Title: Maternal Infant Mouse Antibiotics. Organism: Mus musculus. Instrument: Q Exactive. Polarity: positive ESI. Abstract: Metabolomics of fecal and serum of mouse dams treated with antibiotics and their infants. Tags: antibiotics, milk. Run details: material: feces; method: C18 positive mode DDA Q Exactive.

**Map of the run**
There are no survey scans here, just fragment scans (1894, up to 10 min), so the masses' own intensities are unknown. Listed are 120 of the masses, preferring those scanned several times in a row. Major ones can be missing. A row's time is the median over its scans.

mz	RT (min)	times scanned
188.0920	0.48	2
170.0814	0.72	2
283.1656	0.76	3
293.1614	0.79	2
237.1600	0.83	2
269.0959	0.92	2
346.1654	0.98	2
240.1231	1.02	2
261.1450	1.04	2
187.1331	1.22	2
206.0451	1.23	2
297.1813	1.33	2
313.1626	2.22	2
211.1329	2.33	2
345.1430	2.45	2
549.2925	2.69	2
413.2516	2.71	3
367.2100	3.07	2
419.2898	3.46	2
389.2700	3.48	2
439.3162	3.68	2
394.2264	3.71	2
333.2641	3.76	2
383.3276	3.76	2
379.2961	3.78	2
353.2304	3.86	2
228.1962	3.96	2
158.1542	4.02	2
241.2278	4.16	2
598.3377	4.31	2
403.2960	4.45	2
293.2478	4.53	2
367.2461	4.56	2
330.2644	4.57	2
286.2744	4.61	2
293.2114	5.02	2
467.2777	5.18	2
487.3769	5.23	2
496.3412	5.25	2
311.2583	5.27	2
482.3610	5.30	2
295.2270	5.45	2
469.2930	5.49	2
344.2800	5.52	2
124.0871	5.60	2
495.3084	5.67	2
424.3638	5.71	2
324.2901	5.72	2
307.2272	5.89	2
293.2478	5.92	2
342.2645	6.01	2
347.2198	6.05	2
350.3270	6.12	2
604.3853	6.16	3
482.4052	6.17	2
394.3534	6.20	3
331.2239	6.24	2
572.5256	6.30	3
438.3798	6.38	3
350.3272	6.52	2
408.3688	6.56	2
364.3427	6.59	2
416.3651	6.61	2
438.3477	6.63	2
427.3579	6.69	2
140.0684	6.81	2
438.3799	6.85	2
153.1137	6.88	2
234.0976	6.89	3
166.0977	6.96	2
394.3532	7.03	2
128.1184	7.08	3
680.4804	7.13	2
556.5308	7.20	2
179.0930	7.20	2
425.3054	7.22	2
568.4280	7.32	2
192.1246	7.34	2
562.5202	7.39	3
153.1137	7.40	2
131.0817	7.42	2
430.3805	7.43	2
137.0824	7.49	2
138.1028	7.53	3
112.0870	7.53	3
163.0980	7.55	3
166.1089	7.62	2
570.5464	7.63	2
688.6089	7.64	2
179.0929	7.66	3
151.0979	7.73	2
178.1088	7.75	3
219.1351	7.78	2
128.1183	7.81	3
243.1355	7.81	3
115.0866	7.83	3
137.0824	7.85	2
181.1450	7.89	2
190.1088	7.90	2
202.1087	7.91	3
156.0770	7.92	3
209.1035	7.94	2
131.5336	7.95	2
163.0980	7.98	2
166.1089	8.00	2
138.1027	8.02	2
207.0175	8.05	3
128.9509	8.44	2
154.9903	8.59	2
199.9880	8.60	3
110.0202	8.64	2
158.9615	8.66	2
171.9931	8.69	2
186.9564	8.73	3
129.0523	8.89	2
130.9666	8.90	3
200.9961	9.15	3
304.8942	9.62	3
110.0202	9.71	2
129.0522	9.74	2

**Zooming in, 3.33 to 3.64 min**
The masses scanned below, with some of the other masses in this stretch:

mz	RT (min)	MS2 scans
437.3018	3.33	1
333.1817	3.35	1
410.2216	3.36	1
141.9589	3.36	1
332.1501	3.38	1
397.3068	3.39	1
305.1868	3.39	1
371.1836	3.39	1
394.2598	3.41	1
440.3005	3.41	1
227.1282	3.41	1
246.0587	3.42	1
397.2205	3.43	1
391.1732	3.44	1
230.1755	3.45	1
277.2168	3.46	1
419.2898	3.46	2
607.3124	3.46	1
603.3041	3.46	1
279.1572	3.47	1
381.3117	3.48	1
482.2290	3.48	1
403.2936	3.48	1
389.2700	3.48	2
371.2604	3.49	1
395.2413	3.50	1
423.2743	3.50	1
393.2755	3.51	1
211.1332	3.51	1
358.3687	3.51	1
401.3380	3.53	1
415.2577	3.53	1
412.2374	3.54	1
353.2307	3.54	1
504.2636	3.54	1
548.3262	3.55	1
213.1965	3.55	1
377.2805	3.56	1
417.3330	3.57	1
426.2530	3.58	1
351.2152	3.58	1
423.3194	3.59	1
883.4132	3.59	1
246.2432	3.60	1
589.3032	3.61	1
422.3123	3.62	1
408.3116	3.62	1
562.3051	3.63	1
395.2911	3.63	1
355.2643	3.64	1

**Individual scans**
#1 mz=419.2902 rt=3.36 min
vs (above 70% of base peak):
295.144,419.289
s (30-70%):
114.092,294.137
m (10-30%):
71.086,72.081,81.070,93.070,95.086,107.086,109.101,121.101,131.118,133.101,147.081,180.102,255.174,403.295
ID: Ion formula probably C22H40N2NaO4+. Another ion of the same compound would help confirm this.
Peak assignments:
  71.086 = C5H11+
  72.081 = C4H10N+
  81.070 = C6H9+
  93.070 = C7H9+
  95.086 = C7H11+
  107.086 = C8H11+
  109.101 = C8H13+
  114.092 = C6H12NO+
  121.101 = C9H13+
  131.118 = C6H15N2O+
  133.101 = C10H13+
  147.081 = C10H11O+
  180.102 = C10H14NO2+
  419.289 = precursor

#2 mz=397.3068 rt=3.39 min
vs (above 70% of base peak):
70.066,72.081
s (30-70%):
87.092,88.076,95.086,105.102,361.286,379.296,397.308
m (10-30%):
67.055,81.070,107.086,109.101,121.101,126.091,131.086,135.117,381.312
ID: C22H41N2O4+; most likely C22H40N2O4 as [M+H]+. No structure assigned.
Peak assignments:
  67.055 = C5H7+
  70.066 = C4H8N+
  72.081 = C4H10N+
  81.070 = C6H9+
  87.092 = C4H11N2+
  88.076 = C4H10NO+
  95.086 = C7H11+
  105.102 = C4H13N2O+
  107.086 = C8H11+
  109.101 = C8H13+
  121.101 = C9H13+
  126.091 = C7H12NO+
  131.086 = C10H11+
  135.117 = C10H15+
  361.286 = C22H37N2O2+ (2 H2O lost)
  379.296 = C22H39N2O3+ (H2O lost)
  397.308 = precursor

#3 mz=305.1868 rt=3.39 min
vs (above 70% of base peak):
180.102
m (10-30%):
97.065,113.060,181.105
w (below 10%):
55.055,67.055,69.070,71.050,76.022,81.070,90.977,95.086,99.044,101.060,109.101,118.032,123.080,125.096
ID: Fragments with one fitting formula: 113.060 C6H9O2+, 101.060 C5H9O2+, 97.065 C6H9O+, 95.086 C7H11+, 69.070 C5H9+, 67.055 C5H7+, 55.055 C4H7+. Ranked ion formulas (unconfirmed): C17H25N2O3+ 0.26. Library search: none.

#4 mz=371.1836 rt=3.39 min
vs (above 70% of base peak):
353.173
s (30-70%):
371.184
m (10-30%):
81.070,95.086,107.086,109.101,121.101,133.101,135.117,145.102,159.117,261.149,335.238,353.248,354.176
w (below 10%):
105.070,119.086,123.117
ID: C20H28NaO5+; most likely C20H28O5 as [M+Na]+. No structure assigned.
Peak assignments:
  81.070 = C6H9+
  95.086 = C7H11+
  105.070 = C8H9+
  107.086 = C8H11+
  109.101 = C8H13+
  119.086 = C9H11+
  121.101 = C9H13+
  123.117 = C9H15+
  133.101 = C10H13+
  135.117 = C10H15+
  145.102 = C11H13+
  159.117 = C12H15+
  261.149 = C16H21O3+
  353.173 = C20H26NaO4+ (H2O lost)
  371.184 = precursor

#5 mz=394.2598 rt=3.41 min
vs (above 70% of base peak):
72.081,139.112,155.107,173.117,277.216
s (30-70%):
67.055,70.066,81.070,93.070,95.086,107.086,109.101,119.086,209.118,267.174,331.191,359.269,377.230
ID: C22H36NO5+; most likely C22H35NO5 as [M+H]+. No structure assigned.
Peak assignments:
  67.055 = C5H7+
  70.066 = C4H8N+
  72.081 = C4H10N+
  81.070 = C6H9+
  93.070 = C7H9+
  95.086 = C7H11+
  107.086 = C8H11+
  109.101 = C8H13+
  119.086 = C9H11+
  139.112 = C9H15O+
  155.107 = C9H15O2+
  173.117 = C9H17O3+
  209.118 = C12H17O3+
  267.174 = C19H23O+
  277.216 = C18H29O2+
  331.191 = C20H27O4+

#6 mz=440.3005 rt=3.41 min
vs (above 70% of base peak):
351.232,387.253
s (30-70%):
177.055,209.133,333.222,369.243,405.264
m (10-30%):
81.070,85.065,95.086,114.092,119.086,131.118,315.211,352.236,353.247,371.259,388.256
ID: The ion is C24H42NO6+.
Peak assignments:
  81.070 = C6H9+
  85.065 = C5H9O+
  95.086 = C7H11+
  119.086 = C9H11+
  177.055 = C10H9O3+
  209.133 = C16H17+
  351.232 = C24H31O2+
  369.243 = C24H33O3+
  387.253 = C24H35O4+ (2 H2O + NH3 lost)
  405.264 = C24H37O5+ (H2O + NH3 lost)

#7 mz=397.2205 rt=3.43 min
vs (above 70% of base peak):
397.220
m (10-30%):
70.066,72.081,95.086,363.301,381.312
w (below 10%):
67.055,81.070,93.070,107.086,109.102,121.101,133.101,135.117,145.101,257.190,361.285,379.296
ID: Fragments with one fitting formula: 145.101 C11H13+, 135.117 C10H15+, 133.101 C10H13+, 121.101 C9H13+, 109.102 C8H13+, 107.086 C8H11+, 95.086 C7H11+, 93.070 C7H9+, 81.070 C6H9+, 72.081 C4H10N+, 70.066 C4H8N+, 67.055 C5H7+. Possible markers: 70.066 (proline immonium). No formula scored well. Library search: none.

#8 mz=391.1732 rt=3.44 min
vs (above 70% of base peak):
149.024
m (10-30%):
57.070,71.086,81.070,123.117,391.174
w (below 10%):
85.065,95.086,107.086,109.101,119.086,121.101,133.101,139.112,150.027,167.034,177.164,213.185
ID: Ion formula probably C19H28NaO7+. The call may need more than this one scan.
Peak assignments:
  57.070 = C4H9+
  71.086 = C5H11+
  81.070 = C6H9+
  85.065 = C5H9O+
  95.086 = C7H11+
  107.086 = C8H11+
  109.101 = C8H13+
  119.086 = C9H11+
  121.101 = C9H13+
  123.117 = C9H15+
  133.101 = C10H13+
  139.112 = C9H15O+
  149.024 = C8H5O3+
  167.034 = C8H7O4+
  177.164 = C13H21+
  213.185 = C13H25O2+
  391.174 = precursor

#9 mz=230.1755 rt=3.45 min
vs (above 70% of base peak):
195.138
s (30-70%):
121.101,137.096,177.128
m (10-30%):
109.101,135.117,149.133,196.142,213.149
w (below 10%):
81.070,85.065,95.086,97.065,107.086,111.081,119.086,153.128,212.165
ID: The ion is C12H24NO3+. Class: Lactones.
Peak assignments:
  81.070 = C6H9+
  85.065 = C5H9O+
  95.086 = C7H11+
  97.065 = C6H9O+
  107.086 = C8H11+
  109.101 = C8H13+
  111.081 = C7H11O+
  119.086 = C9H11+
  121.101 = C9H13+
  135.117 = C10H15+
  137.096 = C9H13O+
  149.133 = C11H17+
  153.128 = C10H17O+ (C2H7NO2 lost)
  177.128 = C12H17O+ (2 H2O + NH3 lost)
  195.138 = C12H19O2+ (H2O + NH3 lost)
  212.165 = C12H22NO2+ (H2O lost)
  213.149 = C12H21O3+ (NH3 lost)

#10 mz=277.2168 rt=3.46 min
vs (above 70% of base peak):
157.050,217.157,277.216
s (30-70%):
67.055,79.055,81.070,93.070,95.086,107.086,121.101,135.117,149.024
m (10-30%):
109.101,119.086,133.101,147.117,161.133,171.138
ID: The ion is C18H29O2+.
Peak assignments:
  67.055 = C5H7+
  79.055 = C6H7+
  81.070 = C6H9+
  93.070 = C7H9+
  95.086 = C7H11+
  107.086 = C8H11+
  109.101 = C8H13+
  119.086 = C9H11+
  121.101 = C9H13+
  133.101 = C10H13+
  135.117 = C10H15+
  147.117 = C11H15+
  161.133 = C12H17+
  171.138 = C10H19O2+
  277.216 = precursor

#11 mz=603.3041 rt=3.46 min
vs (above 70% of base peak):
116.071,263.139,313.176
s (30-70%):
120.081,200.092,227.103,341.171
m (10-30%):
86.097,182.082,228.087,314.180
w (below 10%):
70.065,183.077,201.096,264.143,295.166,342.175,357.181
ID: C30H43N4O9+; most likely C30H42N4O9 as [M+H]+. No structure assigned.
Peak assignments:
  70.065 = C4H8N+
  86.097 = C5H12N+
  116.071 = C5H10NO2+
  120.081 = C8H10N+
  182.082 = C9H12NO3+
  183.077 = C8H11N2O3+
  200.092 = C9H14NO4+
  227.103 = C10H15N2O4+
  228.087 = C10H14NO5+
  263.139 = C14H19N2O3+
  295.166 = C15H23N2O4+
  313.176 = C15H25N2O5+
  341.171 = C16H25N2O6+
  357.181 = C20H25N2O4+

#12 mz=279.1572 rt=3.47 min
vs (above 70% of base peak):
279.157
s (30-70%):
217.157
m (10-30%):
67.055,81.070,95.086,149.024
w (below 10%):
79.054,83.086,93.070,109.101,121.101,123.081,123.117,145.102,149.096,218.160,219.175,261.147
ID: C14H24NaO4+; most likely C14H24O4 as [M+Na]+. No structure assigned.
Peak assignments:
  67.055 = C5H7+
  79.054 = C6H7+
  81.070 = C6H9+
  83.086 = C6H11+
  93.070 = C7H9+
  95.086 = C7H11+
  109.101 = C8H13+
  121.101 = C9H13+
  123.081 = C8H11O+
  123.117 = C9H15+
  145.102 = C11H13+
  149.096 = C10H13O+
  217.157 = C13H22NaO+ (CH2O3 lost)
  261.147 = C14H22NaO3+ (H2O lost)
  279.157 = precursor

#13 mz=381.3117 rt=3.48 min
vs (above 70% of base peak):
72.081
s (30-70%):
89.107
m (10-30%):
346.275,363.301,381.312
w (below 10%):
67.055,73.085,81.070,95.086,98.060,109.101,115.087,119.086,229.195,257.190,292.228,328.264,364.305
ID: The ion is C22H41N2O3+.
Peak assignments:
  67.055 = C5H7+
  72.081 = C4H10N+
  81.070 = C6H9+
  89.107 = C4H13N2+
  95.086 = C7H11+
  98.060 = C5H8NO+
  109.101 = C8H13+
  292.228 = C18H30NO2+ (C4H11NO lost)
  346.275 = C22H36NO2+ (H2O + NH3 lost)
  363.301 = C22H39N2O2+ (H2O lost)
  381.312 = precursor

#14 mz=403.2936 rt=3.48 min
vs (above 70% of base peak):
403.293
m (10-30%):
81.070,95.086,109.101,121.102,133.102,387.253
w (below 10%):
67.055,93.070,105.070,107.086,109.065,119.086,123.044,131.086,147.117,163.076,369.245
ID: C22H40N2NaO3+; most likely C22H40N2O3 as [M+Na]+. No structure assigned. Another ion of the same compound would help confirm this.
Peak assignments:
  67.055 = C5H7+
  81.070 = C6H9+
  93.070 = C7H9+
  95.086 = C7H11+
  105.070 = C8H9+
  107.086 = C8H11+
  109.065 = C7H9O+
  109.101 = C8H13+
  119.086 = C9H11+
  121.102 = C9H13+
  123.044 = C7H7O2+
  131.086 = C10H11+
  133.102 = C10H13+
  147.117 = C11H15+
  163.076 = C10H11O2+
  403.293 = precursor

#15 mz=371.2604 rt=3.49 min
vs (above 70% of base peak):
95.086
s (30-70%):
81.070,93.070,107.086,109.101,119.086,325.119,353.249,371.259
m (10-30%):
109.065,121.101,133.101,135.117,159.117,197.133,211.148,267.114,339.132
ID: Fragments with one fitting formula: 159.117 C12H15+, 135.117 C10H15+, 133.101 C10H13+, 121.101 C9H13+, 119.086 C9H11+, 109.101 C8H13+, 109.065 C7H9O+, 107.086 C8H11+, 95.086 C7H11+, 93.070 C7H9+, 81.070 C6H9+. No formula scored well. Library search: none.

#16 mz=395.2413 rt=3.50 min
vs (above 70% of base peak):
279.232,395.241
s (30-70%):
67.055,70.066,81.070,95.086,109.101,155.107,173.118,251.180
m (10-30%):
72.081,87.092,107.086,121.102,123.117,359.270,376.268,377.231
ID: Mass differences fit H2O to 377.231. Fragments with one fitting formula: 173.118 C9H17O3+, 155.107 C9H15O2+, 123.117 C9H15+, 121.102 C9H13+, 109.101 C8H13+, 107.086 C8H11+, 95.086 C7H11+, 87.092 C4H11N2+, 81.070 C6H9+, 72.081 C4H10N+, 70.066 C4H8N+, 67.055 C5H7+. Possible markers: 70.066 (proline immonium). No formula scored well. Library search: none.

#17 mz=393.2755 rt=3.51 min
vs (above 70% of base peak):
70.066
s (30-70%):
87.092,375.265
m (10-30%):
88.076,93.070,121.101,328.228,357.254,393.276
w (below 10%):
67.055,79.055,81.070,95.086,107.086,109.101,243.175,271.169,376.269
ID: C22H37N2O4+; most likely C22H36N2O4 as [M+H]+. No structure assigned.
Peak assignments:
  67.055 = C5H7+
  70.066 = C4H8N+
  79.055 = C6H7+
  81.070 = C6H9+
  87.092 = C4H11N2+
  88.076 = C4H10NO+
  93.070 = C7H9+
  95.086 = C7H11+
  107.086 = C8H11+
  109.101 = C8H13+
  121.101 = C9H13+
  243.175 = C17H23O+
  328.228 = C21H30NO2+
  357.254 = C22H33N2O2+ (2 H2O lost)
  375.265 = C22H35N2O3+ (H2O lost)
  393.276 = precursor

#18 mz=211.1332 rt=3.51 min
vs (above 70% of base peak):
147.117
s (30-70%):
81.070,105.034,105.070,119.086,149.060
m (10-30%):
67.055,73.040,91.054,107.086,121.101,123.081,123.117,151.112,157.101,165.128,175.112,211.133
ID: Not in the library, but it fragments like FA 12:2;O2 offset by -18.0106 = -H2O. Ion formula C12H19O3+. Treat the relationship as a lead only.
Peak assignments:
  67.055 = C5H7+
  81.070 = C6H9+
  91.054 = C7H7+
  105.070 = C8H9+
  107.086 = C8H11+
  119.086 = C9H11+ (C3H8O3 lost)
  121.101 = C9H13+ (C3H6O3 lost)
  123.081 = C8H11O+ (C4H8O2 lost)
  123.117 = C9H15+ (C3H4O3 lost)
  147.117 = C11H15+ (CH2O2 + H2O lost)
  157.101 = C12H13+ (3 H2O lost)
  165.128 = C11H17O+ (CH2O2 lost)
  175.112 = C12H15O+ (2 H2O lost)
  211.133 = precursor

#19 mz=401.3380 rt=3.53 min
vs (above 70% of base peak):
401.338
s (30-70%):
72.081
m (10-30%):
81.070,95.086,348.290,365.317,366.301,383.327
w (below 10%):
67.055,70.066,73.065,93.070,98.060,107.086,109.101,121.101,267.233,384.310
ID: C22H45N2O4+; most likely C22H44N2O4 as [M+H]+. No structure assigned.
Peak assignments:
  67.055 = C5H7+
  70.066 = C4H8N+
  72.081 = C4H10N+
  73.065 = C4H9O+
  81.070 = C6H9+
  93.070 = C7H9+
  95.086 = C7H11+
  98.060 = C5H8NO+
  107.086 = C8H11+
  109.101 = C8H13+
  121.101 = C9H13+
  267.233 = C17H31O2+
  348.290 = C22H38NO2+ (2 H2O + NH3 lost)
  365.317 = C22H41N2O2+ (2 H2O lost)
  366.301 = C22H40NO3+ (H2O + NH3 lost)
  383.327 = C22H43N2O3+ (H2O lost)
  401.338 = precursor

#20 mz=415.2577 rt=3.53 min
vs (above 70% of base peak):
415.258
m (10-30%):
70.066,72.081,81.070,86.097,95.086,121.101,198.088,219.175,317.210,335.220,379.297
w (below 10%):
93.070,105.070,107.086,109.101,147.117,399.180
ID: Elutes with scan 17, and the two masses fit one molecule, C22H36N2O4, as [M+H]+ there and [M+Na]+ here. That would make the ion C22H36N2NaO4+.
Peak assignments:
  70.066 = C4H8N+
  72.081 = C4H10N+
  81.070 = C6H9+
  86.097 = C5H12N+
  93.070 = C7H9+
  95.086 = C7H11+
  105.070 = C8H9+
  107.086 = C8H11+
  109.101 = C8H13+
  121.101 = C9H13+
  147.117 = C11H15+
  219.175 = C15H23O+
  335.220 = C18H32NaO4+ (C4H4N2 lost)
  415.258 = precursor

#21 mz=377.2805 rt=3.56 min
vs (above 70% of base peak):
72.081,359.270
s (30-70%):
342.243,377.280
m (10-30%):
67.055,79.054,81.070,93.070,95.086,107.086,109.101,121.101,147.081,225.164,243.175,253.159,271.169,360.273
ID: The ion is C22H37N2O3+.
Peak assignments:
  67.055 = C5H7+
  72.081 = C4H10N+
  79.054 = C6H7+
  81.070 = C6H9+
  93.070 = C7H9+
  95.086 = C7H11+
  107.086 = C8H11+
  109.101 = C8H13+
  121.101 = C9H13+
  147.081 = C10H11O+
  243.175 = C17H23O+
  342.243 = C22H32NO2+ (H2O + NH3 lost)
  359.270 = C22H35N2O2+ (H2O lost)
  377.280 = precursor

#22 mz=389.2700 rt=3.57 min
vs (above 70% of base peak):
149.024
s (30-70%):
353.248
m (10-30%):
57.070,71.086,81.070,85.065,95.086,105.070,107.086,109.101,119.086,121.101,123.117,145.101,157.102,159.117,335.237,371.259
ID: The ion is C24H37O4+.
Peak assignments:
  57.070 = C4H9+
  71.086 = C5H11+
  81.070 = C6H9+
  85.065 = C5H9O+
  95.086 = C7H11+
  105.070 = C8H9+
  107.086 = C8H11+
  109.101 = C8H13+
  119.086 = C9H11+
  121.101 = C9H13+
  123.117 = C9H15+
  145.101 = C11H13+
  149.024 = C8H5O3+
  157.102 = C12H13+
  159.117 = C12H15+
  335.237 = C24H31O+ (3 H2O lost)
  353.248 = C24H33O2+ (2 H2O lost)
  371.259 = C24H35O3+ (H2O lost)

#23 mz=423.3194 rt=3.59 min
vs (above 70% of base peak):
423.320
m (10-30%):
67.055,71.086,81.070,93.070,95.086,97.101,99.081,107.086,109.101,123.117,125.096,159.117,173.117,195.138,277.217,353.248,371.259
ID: Appears at about the same time as scan 19, and together they fit one molecule, C22H44N2O4, as [M+H]+ there and [M+Na]+ here. That would make the ion C22H44N2NaO4+.
Peak assignments:
  67.055 = C5H7+
  71.086 = C5H11+
  81.070 = C6H9+
  93.070 = C7H9+
  95.086 = C7H11+
  97.101 = C7H13+
  99.081 = C6H11O+
  107.086 = C8H11+
  109.101 = C8H13+
  123.117 = C9H15+
  125.096 = C8H13O+
  159.117 = C12H15+
  173.117 = C9H17O3+
  195.138 = C12H19O2+
  423.320 = precursor

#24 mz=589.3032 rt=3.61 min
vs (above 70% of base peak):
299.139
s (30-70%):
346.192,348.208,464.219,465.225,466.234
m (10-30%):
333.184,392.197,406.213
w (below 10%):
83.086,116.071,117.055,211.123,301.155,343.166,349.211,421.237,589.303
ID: C33H41N4O6+; most likely C33H40N4O6 as [M+H]+. No structure assigned.
Peak assignments:
  83.086 = C6H11+
  116.071 = C5H10NO2+
  117.055 = C5H9O3+
  211.123 = C14H15N2+
  299.139 = C17H19N2O3+
  301.155 = C17H21N2O3+
  333.184 = C21H23N3O+•
  343.166 = C19H23N2O4+
  346.192 = C22H24N3O+
  348.208 = C22H26N3O+
  392.197 = C23H26N3O3+
  406.213 = C24H28N3O3+
  464.219 = C26H30N3O5+
  466.234 = C26H32N3O5+
  589.303 = precursor

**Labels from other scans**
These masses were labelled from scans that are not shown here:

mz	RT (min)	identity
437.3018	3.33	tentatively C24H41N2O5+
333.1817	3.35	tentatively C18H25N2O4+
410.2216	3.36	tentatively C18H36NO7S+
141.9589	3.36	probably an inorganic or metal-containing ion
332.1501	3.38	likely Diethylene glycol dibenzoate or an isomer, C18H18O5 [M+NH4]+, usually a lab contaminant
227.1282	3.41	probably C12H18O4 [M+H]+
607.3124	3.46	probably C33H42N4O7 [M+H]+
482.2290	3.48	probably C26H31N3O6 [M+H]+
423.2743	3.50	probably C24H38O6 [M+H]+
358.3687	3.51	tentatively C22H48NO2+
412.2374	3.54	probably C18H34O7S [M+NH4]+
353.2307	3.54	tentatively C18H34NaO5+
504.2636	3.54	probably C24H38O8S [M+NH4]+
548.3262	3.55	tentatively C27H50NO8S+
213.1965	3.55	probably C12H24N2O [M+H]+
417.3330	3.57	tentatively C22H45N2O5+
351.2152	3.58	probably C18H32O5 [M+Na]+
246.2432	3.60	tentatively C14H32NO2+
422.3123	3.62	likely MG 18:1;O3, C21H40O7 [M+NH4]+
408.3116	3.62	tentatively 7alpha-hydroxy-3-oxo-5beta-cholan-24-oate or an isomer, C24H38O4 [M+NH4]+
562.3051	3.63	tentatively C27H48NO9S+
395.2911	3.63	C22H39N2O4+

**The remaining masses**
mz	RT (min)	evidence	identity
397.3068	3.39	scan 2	probably C22H40N2O4 [M+H]+
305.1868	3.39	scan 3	unassigned
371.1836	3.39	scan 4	probably C20H28O5 [M+Na]+
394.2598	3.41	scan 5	probably C22H35NO5 [M+H]+
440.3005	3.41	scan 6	C24H42NO6+
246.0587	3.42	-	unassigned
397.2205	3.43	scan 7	unassigned
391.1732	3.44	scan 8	tentatively C19H28NaO7+
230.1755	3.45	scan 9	C12H24NO3+
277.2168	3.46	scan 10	C18H29O2+
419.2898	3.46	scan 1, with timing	probably [M+Na]+ of the molecule that gives 397.3068 (C22H40N2O4)
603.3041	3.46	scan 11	probably C30H42N4O9 [M+H]+
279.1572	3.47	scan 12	probably C14H24O4 [M+Na]+
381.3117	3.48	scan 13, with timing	probably [M+H]+ of the molecule that gives 403.2936 (C22H40N2O3)
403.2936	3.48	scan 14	probably C22H40N2O3 [M+Na]+
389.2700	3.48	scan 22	C24H37O4+
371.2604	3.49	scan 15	unassigned
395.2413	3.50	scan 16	unassigned
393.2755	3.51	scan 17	probably C22H36N2O4 [M+H]+
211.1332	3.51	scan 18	C12H19O3+
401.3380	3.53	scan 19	probably C22H44N2O4 [M+H]+
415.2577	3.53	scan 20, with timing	probably [M+Na]+ of the molecule that gives 393.2755 (C22H36N2O4)
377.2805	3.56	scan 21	C22H37N2O3+
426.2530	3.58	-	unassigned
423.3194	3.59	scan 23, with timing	probably [M+Na]+ of the molecule that gives 401.3380 (C22H44N2O4)
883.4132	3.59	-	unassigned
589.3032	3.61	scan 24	probably C33H40N4O6 [M+H]+
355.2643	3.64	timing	probably [M+H-2H2O]+ of the molecule that gives 408.3116 (tentatively 7alpha-hydroxy-3-oxo-5beta-cholan-24-oate or an isomer)

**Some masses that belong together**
- At 3.39 min, 2 masses probably come from one molecule, C22H40N2O4: 397.3068 [M+H]+ and 419.2898 [M+Na]+.
- At 3.48 min, 2 masses probably come from one molecule, C22H40N2O3: 403.2936 [M+Na]+ and 381.3117 [M+H]+.
- At 3.51 min, 2 masses probably come from one molecule, C22H36N2O4: 393.2755 [M+H]+ and 415.2577 [M+Na]+.
- At 3.53 min, 2 masses probably come from one molecule, C22H44N2O4: 401.3380 [M+H]+ and 423.3194 [M+Na]+.
- At 3.62 min, 2 masses probably come from one molecule, tentatively 7alpha-hydroxy-3-oxo-5beta-cholan-24-oate or an isomer (C24H38O4): 408.3116 [M+NH4]+ and 355.2643 [M+H-2H2O]+.